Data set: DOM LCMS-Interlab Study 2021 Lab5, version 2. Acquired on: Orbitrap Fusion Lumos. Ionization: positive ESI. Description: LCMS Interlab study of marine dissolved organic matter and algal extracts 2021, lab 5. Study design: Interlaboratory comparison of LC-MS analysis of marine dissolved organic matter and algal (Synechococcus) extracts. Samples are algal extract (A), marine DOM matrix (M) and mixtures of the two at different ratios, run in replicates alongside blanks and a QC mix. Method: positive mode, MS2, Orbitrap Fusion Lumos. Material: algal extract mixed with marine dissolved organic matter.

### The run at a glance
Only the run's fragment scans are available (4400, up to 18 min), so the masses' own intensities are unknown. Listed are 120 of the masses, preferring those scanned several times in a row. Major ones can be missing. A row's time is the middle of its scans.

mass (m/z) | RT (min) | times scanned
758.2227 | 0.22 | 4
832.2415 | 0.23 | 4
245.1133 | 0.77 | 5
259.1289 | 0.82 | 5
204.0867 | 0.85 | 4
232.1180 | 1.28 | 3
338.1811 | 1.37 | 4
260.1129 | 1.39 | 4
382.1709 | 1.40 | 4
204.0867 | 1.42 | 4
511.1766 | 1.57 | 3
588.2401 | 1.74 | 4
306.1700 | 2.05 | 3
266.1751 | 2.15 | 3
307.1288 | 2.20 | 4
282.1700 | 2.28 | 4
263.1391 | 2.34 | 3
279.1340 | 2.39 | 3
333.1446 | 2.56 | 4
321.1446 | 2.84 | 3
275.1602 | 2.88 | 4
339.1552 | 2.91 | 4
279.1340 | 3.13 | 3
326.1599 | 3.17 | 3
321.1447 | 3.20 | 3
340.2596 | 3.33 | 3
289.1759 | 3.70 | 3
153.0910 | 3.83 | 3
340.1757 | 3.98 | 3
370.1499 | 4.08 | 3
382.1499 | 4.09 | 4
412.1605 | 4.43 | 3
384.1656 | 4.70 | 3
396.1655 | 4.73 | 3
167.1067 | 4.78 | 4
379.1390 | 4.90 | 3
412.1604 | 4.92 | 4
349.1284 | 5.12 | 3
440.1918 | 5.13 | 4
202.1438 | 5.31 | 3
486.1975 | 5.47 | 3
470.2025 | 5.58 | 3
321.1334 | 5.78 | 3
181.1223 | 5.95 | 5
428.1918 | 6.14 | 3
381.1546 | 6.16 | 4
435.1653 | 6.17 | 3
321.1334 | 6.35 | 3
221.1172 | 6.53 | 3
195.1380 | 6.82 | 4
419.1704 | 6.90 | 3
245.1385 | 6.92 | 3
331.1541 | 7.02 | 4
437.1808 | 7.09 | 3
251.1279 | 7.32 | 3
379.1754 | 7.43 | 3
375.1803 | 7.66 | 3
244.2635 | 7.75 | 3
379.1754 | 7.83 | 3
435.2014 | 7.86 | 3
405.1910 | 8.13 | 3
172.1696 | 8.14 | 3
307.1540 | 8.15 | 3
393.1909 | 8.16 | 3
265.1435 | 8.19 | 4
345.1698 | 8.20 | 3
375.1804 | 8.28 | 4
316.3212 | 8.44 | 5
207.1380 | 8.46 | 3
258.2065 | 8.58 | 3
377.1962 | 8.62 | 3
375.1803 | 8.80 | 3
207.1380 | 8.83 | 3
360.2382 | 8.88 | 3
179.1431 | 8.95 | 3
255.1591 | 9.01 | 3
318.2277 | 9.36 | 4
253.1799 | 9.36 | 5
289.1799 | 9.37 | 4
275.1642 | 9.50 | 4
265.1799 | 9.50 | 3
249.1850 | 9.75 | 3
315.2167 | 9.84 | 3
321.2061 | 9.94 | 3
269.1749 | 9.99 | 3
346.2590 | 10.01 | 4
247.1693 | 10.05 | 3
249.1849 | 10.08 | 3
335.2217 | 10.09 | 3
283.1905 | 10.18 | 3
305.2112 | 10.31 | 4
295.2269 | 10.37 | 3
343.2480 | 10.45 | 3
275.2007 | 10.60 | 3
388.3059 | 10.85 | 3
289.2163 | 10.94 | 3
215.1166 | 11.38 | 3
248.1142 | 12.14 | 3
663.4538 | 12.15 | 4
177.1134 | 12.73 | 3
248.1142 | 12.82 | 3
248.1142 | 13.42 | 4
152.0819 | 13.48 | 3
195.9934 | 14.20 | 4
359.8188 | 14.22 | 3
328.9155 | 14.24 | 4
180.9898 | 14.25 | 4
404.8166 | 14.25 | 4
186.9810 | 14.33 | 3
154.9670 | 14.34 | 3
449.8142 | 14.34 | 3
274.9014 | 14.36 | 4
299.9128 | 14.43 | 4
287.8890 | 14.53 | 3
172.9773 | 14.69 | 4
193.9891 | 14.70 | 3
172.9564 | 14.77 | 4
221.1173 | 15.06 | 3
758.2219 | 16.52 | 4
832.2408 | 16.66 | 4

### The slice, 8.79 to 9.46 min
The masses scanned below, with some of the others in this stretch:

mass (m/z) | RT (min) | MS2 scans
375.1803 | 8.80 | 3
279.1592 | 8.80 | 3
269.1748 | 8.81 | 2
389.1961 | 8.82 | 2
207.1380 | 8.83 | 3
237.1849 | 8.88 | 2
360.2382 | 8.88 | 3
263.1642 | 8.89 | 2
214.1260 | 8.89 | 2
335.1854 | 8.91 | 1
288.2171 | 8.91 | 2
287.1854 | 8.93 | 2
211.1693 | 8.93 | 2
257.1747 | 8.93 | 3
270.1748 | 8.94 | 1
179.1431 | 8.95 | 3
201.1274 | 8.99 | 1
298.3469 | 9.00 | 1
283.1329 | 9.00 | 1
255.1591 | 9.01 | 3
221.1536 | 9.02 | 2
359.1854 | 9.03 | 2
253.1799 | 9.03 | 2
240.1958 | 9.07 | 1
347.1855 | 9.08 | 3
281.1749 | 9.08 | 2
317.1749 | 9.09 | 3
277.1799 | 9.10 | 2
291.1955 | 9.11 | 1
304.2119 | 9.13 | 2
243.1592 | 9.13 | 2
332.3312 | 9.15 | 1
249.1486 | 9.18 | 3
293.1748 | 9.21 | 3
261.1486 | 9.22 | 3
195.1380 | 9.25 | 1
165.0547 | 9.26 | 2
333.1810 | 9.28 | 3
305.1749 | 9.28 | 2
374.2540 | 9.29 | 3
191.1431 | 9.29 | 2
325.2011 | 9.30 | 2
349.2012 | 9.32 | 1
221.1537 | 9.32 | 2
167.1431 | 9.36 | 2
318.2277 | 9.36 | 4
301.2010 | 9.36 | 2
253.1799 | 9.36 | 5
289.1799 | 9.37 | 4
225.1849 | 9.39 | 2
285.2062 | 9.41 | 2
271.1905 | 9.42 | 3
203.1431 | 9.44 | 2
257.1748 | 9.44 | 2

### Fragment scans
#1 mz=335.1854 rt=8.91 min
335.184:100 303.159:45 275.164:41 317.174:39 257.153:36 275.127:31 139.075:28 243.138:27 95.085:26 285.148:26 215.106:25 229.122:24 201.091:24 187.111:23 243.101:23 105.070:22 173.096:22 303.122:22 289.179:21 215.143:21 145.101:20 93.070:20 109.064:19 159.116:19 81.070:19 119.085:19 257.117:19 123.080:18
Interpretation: Composition C19H27O5+; not identified further. (p = 1.00).
Peak formulas, by exact mass: 81.070 C6H9+ | 93.070 C7H9+ | 95.085 C7H11+ | 105.070 C8H9+ | 109.064 C7H9O+ | 119.085 C9H11+ | 123.080 C8H11O+ | 139.075 C8H11O2+ | 145.101 C11H13+ | 159.116 C12H15+ | 173.096 C12H13O+ | 187.111 C13H15O+ | 201.091 C13H13O2+ | 215.106 C14H15O2+ | 215.143 C15H19O+ | 229.122 C15H17O2+ | 243.138 C16H19O2+ | 257.117 C16H17O3+ | 257.153 C17H21O2+ | 275.127 C16H19O4+ | 275.164 C17H23O3+ | 285.148 C18H21O3+ | 289.179 C18H25O3+ | 303.159 C18H23O4+ | 317.174 C19H25O4+ | 335.184 C19H27O5+ (precursor)

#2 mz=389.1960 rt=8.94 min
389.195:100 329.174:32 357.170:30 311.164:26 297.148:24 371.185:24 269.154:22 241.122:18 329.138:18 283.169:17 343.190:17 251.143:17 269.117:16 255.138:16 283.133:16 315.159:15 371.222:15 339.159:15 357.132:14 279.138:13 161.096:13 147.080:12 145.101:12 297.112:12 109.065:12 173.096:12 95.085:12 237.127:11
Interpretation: Composition C22H29O6+; not identified further. (p = 0.99).
Peak formulas, by exact mass: 95.085 C7H11+ | 109.065 C7H9O+ | 145.101 C11H13+ | 147.080 C10H11O+ | 161.096 C11H13O+ | 173.096 C12H13O+ | 237.127 C17H17O+ | 241.122 C16H17O2+ | 251.143 C18H19O+ | 255.138 C17H19O2+ | 269.117 C17H17O3+ | 269.154 C18H21O2+ | 279.138 C19H19O2+ | 283.133 C18H19O3+ | 283.169 C19H23O2+ | 297.148 C19H21O3+ | 311.164 C20H23O3+ | 315.159 C19H23O4+ | 329.138 C19H21O5+ | 329.174 C20H25O4+ | 339.159 C21H23O4+ | 343.190 C21H27O4+ | 357.170 C21H25O5+ | 371.185 C22H27O5+ | 389.195 C22H29O6+ (precursor)

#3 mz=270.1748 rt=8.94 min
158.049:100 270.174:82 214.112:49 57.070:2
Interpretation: Ion C12H24N5S+, likely [M+H]+ of C12H23N5S; structure open. (p = 0.99).
Peak formulas, by exact mass: 214.112 C8H16N5S+ | 270.174 C12H24N5S+ (precursor)
Candidates for C12H23N5S [M+H]+, with the chance of each: 0.45 CSc1nc(NC(C)(C)C)nc(NC(C)(C)C)n1 | 0.55 something else

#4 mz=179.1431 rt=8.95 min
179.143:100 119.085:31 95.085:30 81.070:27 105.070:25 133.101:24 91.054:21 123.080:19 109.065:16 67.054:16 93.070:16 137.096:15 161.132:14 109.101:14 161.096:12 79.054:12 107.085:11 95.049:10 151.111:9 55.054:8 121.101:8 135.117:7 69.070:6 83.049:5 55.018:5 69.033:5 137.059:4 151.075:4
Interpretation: Composition C12H19O+; not identified further. (p = 1.00).
Peak formulas, by exact mass: 55.018 C3H3O+ | 55.054 C4H7+ | 67.054 C5H7+ | 69.033 C4H5O+ | 69.070 C5H9+ | 79.054 C6H7+ | 81.070 C6H9+ | 83.049 C5H7O+ | 91.054 C7H7+ | 93.070 C7H9+ | 95.049 C6H7O+ | 95.085 C7H11+ | 105.070 C8H9+ | 107.085 C8H11+ | 109.065 C7H9O+ | 109.101 C8H13+ | 119.085 C9H11+ | 121.101 C9H13+ | 123.080 C8H11O+ | 133.101 C10H13+ | 135.117 C10H15+ | 137.096 C9H13O+ | 151.111 C10H15O+ | 161.132 C12H17+ | 179.143 C12H19O+ (precursor)

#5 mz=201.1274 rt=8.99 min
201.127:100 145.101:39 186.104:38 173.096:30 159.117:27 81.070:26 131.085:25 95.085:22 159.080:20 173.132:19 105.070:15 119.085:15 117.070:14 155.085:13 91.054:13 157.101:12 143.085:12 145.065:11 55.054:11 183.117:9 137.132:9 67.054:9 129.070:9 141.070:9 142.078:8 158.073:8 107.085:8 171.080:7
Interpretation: Composition C14H17O+; not identified further. (p = 0.99).
Peak formulas, by exact mass: 55.054 C4H7+ | 67.054 C5H7+ | 81.070 C6H9+ | 91.054 C7H7+ | 95.085 C7H11+ | 105.070 C8H9+ | 107.085 C8H11+ | 117.070 C9H9+ | 119.085 C9H11+ | 129.070 C10H9+ | 131.085 C10H11+ | 141.070 C11H9+ | 142.078 C11H10+• | 143.085 C11H11+ | 145.065 C10H9O+ | 145.101 C11H13+ | 155.085 C12H11+ | 157.101 C12H13+ | 158.073 C11H10O+• | 159.080 C11H11O+ | 159.117 C12H15+ | 171.080 C12H11O+ | 173.096 C12H13O+ | 173.132 C13H17+ | 183.117 C14H15+ | 186.104 C13H14O+• | 201.127 C14H17O+ (precursor)

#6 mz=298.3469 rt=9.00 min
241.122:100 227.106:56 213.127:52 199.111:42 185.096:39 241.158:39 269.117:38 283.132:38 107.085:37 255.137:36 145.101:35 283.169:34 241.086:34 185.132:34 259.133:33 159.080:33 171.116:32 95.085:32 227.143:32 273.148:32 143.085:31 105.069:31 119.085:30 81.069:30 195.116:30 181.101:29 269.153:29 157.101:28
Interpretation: Ion formula probably C20H44N+. Much of the strong signal is not assigned to this ion.

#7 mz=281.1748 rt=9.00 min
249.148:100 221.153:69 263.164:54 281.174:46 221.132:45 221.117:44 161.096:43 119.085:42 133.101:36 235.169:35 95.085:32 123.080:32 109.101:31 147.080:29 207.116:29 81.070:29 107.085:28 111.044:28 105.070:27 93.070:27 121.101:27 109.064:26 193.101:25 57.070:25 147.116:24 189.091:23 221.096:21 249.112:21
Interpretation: Composition C16H25O4+; not identified further. (p = 1.00).
Peak formulas, by exact mass: 57.070 C4H9+ | 81.070 C6H9+ | 93.070 C7H9+ | 95.085 C7H11+ | 105.070 C8H9+ | 107.085 C8H11+ | 109.064 C7H9O+ | 109.101 C8H13+ | 111.044 C6H7O2+ | 119.085 C9H11+ | 121.101 C9H13+ | 123.080 C8H11O+ | 133.101 C10H13+ | 147.080 C10H11O+ | 147.116 C11H15+ | 161.096 C11H13O+ | 193.101 C15H13+ | 221.117 C13H17O3+ | 221.153 C14H21O2+ | 235.169 C15H23O2+ | 249.148 C15H21O3+ | 263.164 C16H23O3+ | 281.174 C16H25O4+ (precursor)

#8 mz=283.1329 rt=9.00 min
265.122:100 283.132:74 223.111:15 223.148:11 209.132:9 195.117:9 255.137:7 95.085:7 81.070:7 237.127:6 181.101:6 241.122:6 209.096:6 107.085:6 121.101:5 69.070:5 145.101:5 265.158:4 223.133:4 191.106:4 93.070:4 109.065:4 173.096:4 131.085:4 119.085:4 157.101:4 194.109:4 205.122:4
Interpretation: Composition C18H19O3+; not identified further. (p = 1.00).
Peak formulas, by exact mass: 69.070 C5H9+ | 81.070 C6H9+ | 93.070 C7H9+ | 95.085 C7H11+ | 107.085 C8H11+ | 109.065 C7H9O+ | 119.085 C9H11+ | 121.101 C9H13+ | 131.085 C10H11+ | 145.101 C11H13+ | 157.101 C12H13+ | 173.096 C12H13O+ | 181.101 C14H13+ | 191.106 C12H15O2+ | 195.117 C15H15+ | 209.096 C15H13O+ | 209.132 C16H17+ | 223.111 C16H15O+ | 237.127 C17H17O+ | 241.122 C16H17O2+ | 255.137 C17H19O2+ | 265.122 C18H17O2+ | 283.132 C18H19O3+ (precursor)

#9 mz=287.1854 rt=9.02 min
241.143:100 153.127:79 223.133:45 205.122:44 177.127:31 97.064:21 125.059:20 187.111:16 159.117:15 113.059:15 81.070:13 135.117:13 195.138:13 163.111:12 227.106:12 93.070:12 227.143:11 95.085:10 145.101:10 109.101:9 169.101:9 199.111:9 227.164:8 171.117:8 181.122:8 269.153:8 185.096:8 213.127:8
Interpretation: Ion C15H27O5+, likely [M+H]+ of C15H26O5; structure open. (p = 0.98).
Peak formulas, by exact mass: 81.070 C6H9+ | 93.070 C7H9+ | 95.085 C7H11+ | 97.064 C6H9O+ | 109.101 C8H13+ | 113.059 C6H9O2+ | 125.059 C7H9O2+ | 135.117 C10H15+ | 145.101 C11H13+ | 153.127 C10H17O+ | 159.117 C12H15+ | 169.101 C13H13+ | 171.117 C13H15+ | 177.127 C12H17O+ | 181.122 C11H17O2+ | 185.096 C13H13O+ | 187.111 C13H15O+ | 195.138 C12H19O2+ | 199.111 C14H15O+ | 205.122 C13H17O2+ | 223.133 C13H19O3+ | 227.164 C13H23O3+ | 241.143 C13H21O4+

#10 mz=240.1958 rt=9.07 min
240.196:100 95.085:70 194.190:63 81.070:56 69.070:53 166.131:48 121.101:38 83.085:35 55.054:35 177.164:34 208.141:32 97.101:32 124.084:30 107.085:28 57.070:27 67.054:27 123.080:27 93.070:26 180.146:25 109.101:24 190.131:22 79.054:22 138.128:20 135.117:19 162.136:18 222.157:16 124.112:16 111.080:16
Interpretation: Composition C14H26NO2+; not identified further. (p = 0.99).
Peak formulas, by exact mass: 55.054 C4H7+ | 57.070 C4H9+ | 67.054 C5H7+ | 69.070 C5H9+ | 79.054 C6H7+ | 81.070 C6H9+ | 83.085 C6H11+ | 93.070 C7H9+ | 95.085 C7H11+ | 97.101 C7H13+ | 107.085 C8H11+ | 109.101 C8H13+ | 111.080 C7H11O+ | 121.101 C9H13+ | 123.080 C8H11O+ | 124.112 C8H14N+ | 135.117 C10H15+ | 138.128 C9H16N+ | 177.164 C13H21+ | 194.190 C13H24N+ | 240.196 C14H26NO2+ (precursor)

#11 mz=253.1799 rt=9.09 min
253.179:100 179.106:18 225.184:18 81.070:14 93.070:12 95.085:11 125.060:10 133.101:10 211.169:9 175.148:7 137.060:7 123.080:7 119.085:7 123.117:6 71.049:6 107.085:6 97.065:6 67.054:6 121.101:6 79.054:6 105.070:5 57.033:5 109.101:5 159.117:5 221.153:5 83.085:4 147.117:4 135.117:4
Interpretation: Level 3: related to the [M+H]+ ion of b-Caryophyllene oxide, C=C1CCC2OC2(C)CCC2C1CC2(C)C, with +O2 (+31.9898 Da). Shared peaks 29, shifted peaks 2. Likely C15H24O3, observed as [M+H]+. The scaffold is a hypothesis.
Peak formulas, by exact mass: 67.054 C5H7+ | 71.049 C4H7O+ | 79.054 C6H7+ | 81.070 C6H9+ | 83.085 C6H11+ | 93.070 C7H9+ | 95.085 C7H11+ | 97.065 C6H9O+ | 105.070 C8H9+ | 107.085 C8H11+ | 109.101 C8H13+ | 119.085 C9H11+ | 121.101 C9H13+ | 123.080 C8H11O+ | 123.117 C9H15+ | 125.060 C7H9O2+ | 133.101 C10H13+ | 135.117 C10H15+ | 137.060 C8H9O2+ | 147.117 C11H15+ | 159.117 C12H15+ | 175.148 C13H19+ | 179.106 C11H15O2+ | 253.179 C15H25O3+ (precursor)

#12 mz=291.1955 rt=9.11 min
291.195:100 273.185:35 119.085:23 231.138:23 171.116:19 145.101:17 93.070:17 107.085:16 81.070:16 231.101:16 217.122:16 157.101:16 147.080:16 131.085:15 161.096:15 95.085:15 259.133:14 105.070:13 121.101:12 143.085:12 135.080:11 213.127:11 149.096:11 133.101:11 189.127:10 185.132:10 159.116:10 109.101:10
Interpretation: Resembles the [M+H]+ spectrum of parthenolide (C=C1C(=O)OC2C1CCC(C)=CCCC1(C)OC21, m/z 249.1485); the precursor differs by +C3H6. (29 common, 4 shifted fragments) That gives C18H26O3 ([M+H]+). Treat the relationship as a lead only.
Peak formulas, by exact mass: 81.070 C6H9+ | 93.070 C7H9+ | 95.085 C7H11+ | 105.070 C8H9+ | 107.085 C8H11+ | 109.101 C8H13+ | 119.085 C9H11+ | 121.101 C9H13+ | 131.085 C10H11+ | 133.101 C10H13+ | 143.085 C11H11+ | 145.101 C11H13+ | 147.080 C10H11O+ | 157.101 C12H13+ | 159.116 C12H15+ | 161.096 C11H13O+ | 171.116 C13H15+ | 185.132 C14H17+ | 189.127 C13H17O+ | 213.127 C15H17O+ | 217.122 C14H17O2+ | 231.138 C15H19O2+ | 273.185 C18H25O2+ | 291.195 C18H27O3+ (precursor)

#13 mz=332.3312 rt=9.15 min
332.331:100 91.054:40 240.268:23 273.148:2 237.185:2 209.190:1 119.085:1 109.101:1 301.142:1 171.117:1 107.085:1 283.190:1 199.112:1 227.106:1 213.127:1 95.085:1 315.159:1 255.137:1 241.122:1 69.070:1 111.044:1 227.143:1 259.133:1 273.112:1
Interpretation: [M]+ of C23H42N: Benzyl-dimethyl-tetradecylammonium, CCCCCCCCCCCCCC[N+](C)(C)Cc1ccccc1, or an isomer much like it. (p = 0.92).
Peak formulas, by exact mass: 91.054 C7H7+ | 240.268 C16H34N+ | 332.331 C23H42N+ (precursor)

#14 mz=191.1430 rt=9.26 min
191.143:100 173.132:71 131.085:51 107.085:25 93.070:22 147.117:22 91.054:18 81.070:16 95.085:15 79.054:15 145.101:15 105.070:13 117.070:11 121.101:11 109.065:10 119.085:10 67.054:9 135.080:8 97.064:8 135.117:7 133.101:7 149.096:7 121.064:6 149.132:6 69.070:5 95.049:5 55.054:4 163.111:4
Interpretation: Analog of b-Caryophyllene oxide (C=C1CCC2OC2(C)CCC2C1CC2(C)C); mass difference -30.0470, -C2H6. (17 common, 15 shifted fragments) So [M+H]+ of C13H18O. The link is tentative.
Peak formulas, by exact mass: 67.054 C5H7+ | 69.070 C5H9+ | 79.054 C6H7+ | 81.070 C6H9+ | 91.054 C7H7+ | 93.070 C7H9+ | 95.049 C6H7O+ | 95.085 C7H11+ | 97.064 C6H9O+ | 105.070 C8H9+ | 107.085 C8H11+ | 109.065 C7H9O+ | 117.070 C9H9+ | 119.085 C9H11+ | 121.064 C8H9O+ | 121.101 C9H13+ | 131.085 C10H11+ | 133.101 C10H13+ | 135.080 C9H11O+ | 135.117 C10H15+ | 145.101 C11H13+ | 147.117 C11H15+ | 149.096 C10H13O+ | 149.132 C11H17+ | 173.132 C13H17+ | 191.143 C13H19O+ (precursor)

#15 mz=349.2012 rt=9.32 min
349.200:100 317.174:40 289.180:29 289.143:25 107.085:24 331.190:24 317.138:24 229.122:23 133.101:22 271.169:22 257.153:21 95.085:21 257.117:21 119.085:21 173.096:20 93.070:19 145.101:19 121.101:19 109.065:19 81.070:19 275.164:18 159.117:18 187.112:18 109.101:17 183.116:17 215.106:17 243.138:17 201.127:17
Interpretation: Composition C20H29O5+; not identified further. (p = 1.00).
Peak formulas, by exact mass: 81.070 C6H9+ | 93.070 C7H9+ | 95.085 C7H11+ | 107.085 C8H11+ | 109.065 C7H9O+ | 109.101 C8H13+ | 119.085 C9H11+ | 121.101 C9H13+ | 133.101 C10H13+ | 145.101 C11H13+ | 159.117 C12H15+ | 173.096 C12H13O+ | 183.116 C14H15+ | 187.112 C13H15O+ | 201.127 C14H17O+ | 215.106 C14H15O2+ | 229.122 C15H17O2+ | 243.138 C16H19O2+ | 257.153 C17H21O2+ | 271.169 C18H23O2+ | 275.164 C17H23O3+ | 289.143 C17H21O4+ | 289.180 C18H25O3+ | 317.174 C19H25O4+ | 331.190 C20H27O4+ | 349.200 C20H29O5+ (precursor)

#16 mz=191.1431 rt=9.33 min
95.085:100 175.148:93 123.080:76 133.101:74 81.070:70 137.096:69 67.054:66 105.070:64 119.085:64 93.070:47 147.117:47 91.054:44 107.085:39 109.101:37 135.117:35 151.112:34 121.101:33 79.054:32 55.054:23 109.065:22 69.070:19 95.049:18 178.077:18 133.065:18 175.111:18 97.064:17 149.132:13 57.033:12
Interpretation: Composition C13H19O+; not identified further. (p = 1.00).
Peak formulas, by exact mass: 55.054 C4H7+ | 57.033 C3H5O+ | 67.054 C5H7+ | 69.070 C5H9+ | 79.054 C6H7+ | 81.070 C6H9+ | 91.054 C7H7+ | 93.070 C7H9+ | 95.049 C6H7O+ | 95.085 C7H11+ | 97.064 C6H9O+ | 105.070 C8H9+ | 107.085 C8H11+ | 109.065 C7H9O+ | 109.101 C8H13+ | 119.085 C9H11+ | 121.101 C9H13+ | 123.080 C8H11O+ | 133.065 C9H9O+ | 133.101 C10H13+ | 135.117 C10H15+ | 137.096 C9H13O+ | 147.117 C11H15+ | 149.132 C11H17+ | 151.112 C10H15O+ | 175.111 C12H15O+

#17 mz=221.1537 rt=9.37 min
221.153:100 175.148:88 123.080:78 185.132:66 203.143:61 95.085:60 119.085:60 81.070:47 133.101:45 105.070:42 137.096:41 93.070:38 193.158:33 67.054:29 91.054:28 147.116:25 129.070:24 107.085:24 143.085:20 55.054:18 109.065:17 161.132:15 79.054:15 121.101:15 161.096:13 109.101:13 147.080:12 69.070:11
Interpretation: Composition C14H21O2+; not identified further. (p = 1.00).
Peak formulas, by exact mass: 55.054 C4H7+ | 67.054 C5H7+ | 69.070 C5H9+ | 79.054 C6H7+ | 81.070 C6H9+ | 91.054 C7H7+ | 93.070 C7H9+ | 95.085 C7H11+ | 105.070 C8H9+ | 107.085 C8H11+ | 109.065 C7H9O+ | 109.101 C8H13+ | 119.085 C9H11+ | 121.101 C9H13+ | 123.080 C8H11O+ | 133.101 C10H13+ | 137.096 C9H13O+ | 143.085 C11H11+ | 147.080 C10H11O+ | 147.116 C11H15+ | 161.096 C11H13O+ | 161.132 C12H17+ | 175.148 C13H19+ | 185.132 C14H17+ | 193.158 C13H21O+ | 203.143 C14H19O+ | 221.153 C14H21O2+ (precursor)

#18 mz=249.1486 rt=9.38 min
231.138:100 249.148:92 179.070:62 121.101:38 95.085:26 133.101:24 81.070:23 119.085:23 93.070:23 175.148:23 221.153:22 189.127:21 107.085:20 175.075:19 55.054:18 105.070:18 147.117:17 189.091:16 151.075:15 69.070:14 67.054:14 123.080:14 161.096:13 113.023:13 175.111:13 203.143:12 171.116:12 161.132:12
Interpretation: Composition C15H21O3+; not identified further. (p = 1.00).
Peak formulas, by exact mass: 55.054 C4H7+ | 67.054 C5H7+ | 69.070 C5H9+ | 81.070 C6H9+ | 93.070 C7H9+ | 95.085 C7H11+ | 105.070 C8H9+ | 107.085 C8H11+ | 113.023 C5H5O3+ | 119.085 C9H11+ | 121.101 C9H13+ | 123.080 C8H11O+ | 133.101 C10H13+ | 147.117 C11H15+ | 151.075 C9H11O2+ | 161.096 C11H13O+ | 161.132 C12H17+ | 171.116 C13H15+ | 175.075 C11H11O2+ | 175.111 C12H15O+ | 175.148 C13H19+ | 179.070 C10H11O3+ | 189.091 C12H13O2+ | 189.127 C13H17O+ | 203.143 C14H19O+ | 221.153 C14H21O2+ | 231.138 C15H19O2+ | 249.148 C15H21O3+ (precursor)

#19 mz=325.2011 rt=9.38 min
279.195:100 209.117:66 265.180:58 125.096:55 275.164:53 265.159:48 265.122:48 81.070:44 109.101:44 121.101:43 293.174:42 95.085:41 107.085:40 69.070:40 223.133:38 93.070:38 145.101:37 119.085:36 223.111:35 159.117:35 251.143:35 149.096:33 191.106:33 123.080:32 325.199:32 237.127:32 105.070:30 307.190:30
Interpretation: Ion formula probably C18H29O5+. (p = 0.84).
Peak formulas, by exact mass: 69.070 C5H9+ | 81.070 C6H9+ | 93.070 C7H9+ | 95.085 C7H11+ | 105.070 C8H9+ | 107.085 C8H11+ | 109.101 C8H13+ | 119.085 C9H11+ | 121.101 C9H13+ | 123.080 C8H11O+ | 125.096 C8H13O+ | 145.101 C11H13+ | 149.096 C10H13O+ | 159.117 C12H15+ | 191.106 C12H15O2+ | 209.117 C12H17O3+ | 223.111 C16H15O+ | 223.133 C13H19O3+ | 237.127 C17H17O+ | 265.180 C16H25O3+ | 275.164 C17H23O3+ | 279.195 C17H27O3+ | 293.174 C17H25O4+ | 307.190 C18H27O4+ | 325.199 C18H29O5+ (precursor)

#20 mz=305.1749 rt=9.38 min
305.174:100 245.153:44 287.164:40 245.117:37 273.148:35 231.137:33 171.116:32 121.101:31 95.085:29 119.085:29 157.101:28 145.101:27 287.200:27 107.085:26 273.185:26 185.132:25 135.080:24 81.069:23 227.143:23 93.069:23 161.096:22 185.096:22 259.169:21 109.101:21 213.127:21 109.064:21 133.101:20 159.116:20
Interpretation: Composition C18H25O4+; not identified further. (p = 1.00).
Peak formulas, by exact mass: 81.069 C6H9+ | 93.069 C7H9+ | 95.085 C7H11+ | 107.085 C8H11+ | 109.064 C7H9O+ | 109.101 C8H13+ | 119.085 C9H11+ | 121.101 C9H13+ | 133.101 C10H13+ | 135.080 C9H11O+ | 145.101 C11H13+ | 157.101 C12H13+ | 159.116 C12H15+ | 161.096 C11H13O+ | 171.116 C13H15+ | 185.096 C13H13O+ | 185.132 C14H17+ | 213.127 C15H17O+ | 227.143 C16H19O+ | 231.137 C15H19O2+ | 245.117 C15H17O3+ | 245.153 C16H21O2+ | 259.169 C17H23O2+ | 273.148 C17H21O3+ | 287.164 C18H23O3+ | 305.174 C18H25O4+ (precursor)

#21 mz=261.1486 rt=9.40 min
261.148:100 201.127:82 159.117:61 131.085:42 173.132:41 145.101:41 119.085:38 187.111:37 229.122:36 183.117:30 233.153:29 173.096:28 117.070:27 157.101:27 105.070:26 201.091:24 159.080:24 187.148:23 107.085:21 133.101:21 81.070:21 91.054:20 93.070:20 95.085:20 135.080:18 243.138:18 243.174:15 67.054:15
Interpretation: Composition C16H21O3+; not identified further. (p = 1.00).
Peak formulas, by exact mass: 67.054 C5H7+ | 81.070 C6H9+ | 91.054 C7H7+ | 93.070 C7H9+ | 95.085 C7H11+ | 105.070 C8H9+ | 107.085 C8H11+ | 117.070 C9H9+ | 119.085 C9H11+ | 131.085 C10H11+ | 133.101 C10H13+ | 135.080 C9H11O+ | 145.101 C11H13+ | 157.101 C12H13+ | 159.080 C11H11O+ | 159.117 C12H15+ | 173.096 C12H13O+ | 173.132 C13H17+ | 183.117 C14H15+ | 187.111 C13H15O+ | 187.148 C14H19+ | 201.091 C13H13O2+ | 201.127 C14H17O+ | 229.122 C15H17O2+ | 233.153 C15H21O2+ | 243.138 C16H19O2+ | 261.148 C16H21O3+ (precursor)

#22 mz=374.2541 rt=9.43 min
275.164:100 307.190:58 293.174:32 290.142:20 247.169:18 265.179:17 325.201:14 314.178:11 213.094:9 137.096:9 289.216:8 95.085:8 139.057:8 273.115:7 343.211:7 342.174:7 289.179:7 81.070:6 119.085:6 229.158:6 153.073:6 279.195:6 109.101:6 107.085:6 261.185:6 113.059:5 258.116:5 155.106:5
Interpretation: Ion C19H36NO6+, likely [M+NH4]+ of C19H32O6; structure open. (p = 0.99).
Peak formulas, by exact mass: 81.070 C6H9+ | 95.085 C7H11+ | 107.085 C8H11+ | 109.101 C8H13+ | 113.059 C6H9O2+ | 119.085 C9H11+ | 137.096 C9H13O+ | 155.106 C9H15O2+ | 229.158 C16H21O+ | 247.169 C16H23O2+ | 261.185 C17H25O2+ | 265.179 C16H25O3+ | 275.164 C17H23O3+ | 279.195 C17H27O3+ | 289.179 C18H25O3+ | 293.174 C17H25O4+ | 307.190 C18H27O4+ | 325.201 C18H29O5+ | 343.211 C18H31O6+

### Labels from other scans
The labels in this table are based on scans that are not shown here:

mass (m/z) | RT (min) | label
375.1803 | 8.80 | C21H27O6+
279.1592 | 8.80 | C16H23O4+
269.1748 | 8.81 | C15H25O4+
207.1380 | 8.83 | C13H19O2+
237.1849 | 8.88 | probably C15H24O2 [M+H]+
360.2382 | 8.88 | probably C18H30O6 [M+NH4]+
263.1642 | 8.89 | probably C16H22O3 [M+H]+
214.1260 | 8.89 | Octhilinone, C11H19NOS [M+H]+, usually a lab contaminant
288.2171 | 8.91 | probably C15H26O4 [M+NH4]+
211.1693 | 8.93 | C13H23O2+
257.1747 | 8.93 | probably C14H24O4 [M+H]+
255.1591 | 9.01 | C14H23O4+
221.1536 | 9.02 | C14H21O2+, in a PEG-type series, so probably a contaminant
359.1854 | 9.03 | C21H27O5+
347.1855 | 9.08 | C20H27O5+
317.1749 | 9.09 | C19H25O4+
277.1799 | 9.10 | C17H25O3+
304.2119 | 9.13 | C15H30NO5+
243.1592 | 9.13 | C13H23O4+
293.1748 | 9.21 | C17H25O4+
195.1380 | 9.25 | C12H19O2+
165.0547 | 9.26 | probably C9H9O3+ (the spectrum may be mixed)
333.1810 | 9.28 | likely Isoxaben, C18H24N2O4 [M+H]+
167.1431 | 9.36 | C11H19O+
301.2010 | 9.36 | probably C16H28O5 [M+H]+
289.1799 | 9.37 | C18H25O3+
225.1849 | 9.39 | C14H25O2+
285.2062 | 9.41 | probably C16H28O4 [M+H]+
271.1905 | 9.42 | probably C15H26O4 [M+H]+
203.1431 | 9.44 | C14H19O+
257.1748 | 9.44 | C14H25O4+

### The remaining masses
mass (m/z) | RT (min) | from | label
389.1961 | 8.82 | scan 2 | C22H29O6+
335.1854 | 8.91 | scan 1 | C19H27O5+
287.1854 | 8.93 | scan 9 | probably C15H26O5 [M+H]+
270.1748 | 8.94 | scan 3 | probably C12H23N5S [M+H]+
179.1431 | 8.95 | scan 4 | C12H19O+
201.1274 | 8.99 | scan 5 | C14H17O+
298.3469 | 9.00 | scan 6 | tentatively C20H44N+ (the spectrum may be mixed)
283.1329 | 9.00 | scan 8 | C18H19O3+
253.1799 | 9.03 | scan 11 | probably C15H24O3 [M+H]+
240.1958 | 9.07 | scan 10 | C14H26NO2+
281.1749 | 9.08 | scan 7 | C16H25O4+
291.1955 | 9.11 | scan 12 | probably C18H26O3 [M+H]+
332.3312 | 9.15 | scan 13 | Benzyl-dimethyl-tetradecylammonium or an isomer, C23H42N [M]+, usually a lab contaminant
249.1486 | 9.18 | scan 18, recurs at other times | C15H21O3+ (perhaps background, or a peak's tail)
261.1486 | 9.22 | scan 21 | C16H21O3+
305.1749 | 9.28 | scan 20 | C18H25O4+
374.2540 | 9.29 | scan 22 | probably C19H32O6 [M+NH4]+
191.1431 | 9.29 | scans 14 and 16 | probably C13H18O [M+H]+
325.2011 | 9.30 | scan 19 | tentatively C18H29O5+
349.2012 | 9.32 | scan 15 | C20H29O5+
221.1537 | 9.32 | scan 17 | C14H21O2+, in a PEG-type series, so probably a contaminant
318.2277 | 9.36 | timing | probably [M+NH4]+ of the molecule that gives 301.2010 (C16H28O5)
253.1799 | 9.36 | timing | probably [M+H-H2O]+ of the molecule that gives 271.1905 (C15H26O4)

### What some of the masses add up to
- At 9.36 min, 2 masses probably come from one molecule, C16H28O5: 301.2010 [M+H]+ and 318.2277 [M+NH4]+.
- At 9.42 min, 2 masses probably come from one molecule, C15H26O4: 271.1905 [M+H]+ and 253.1799 [M+H-H2O]+.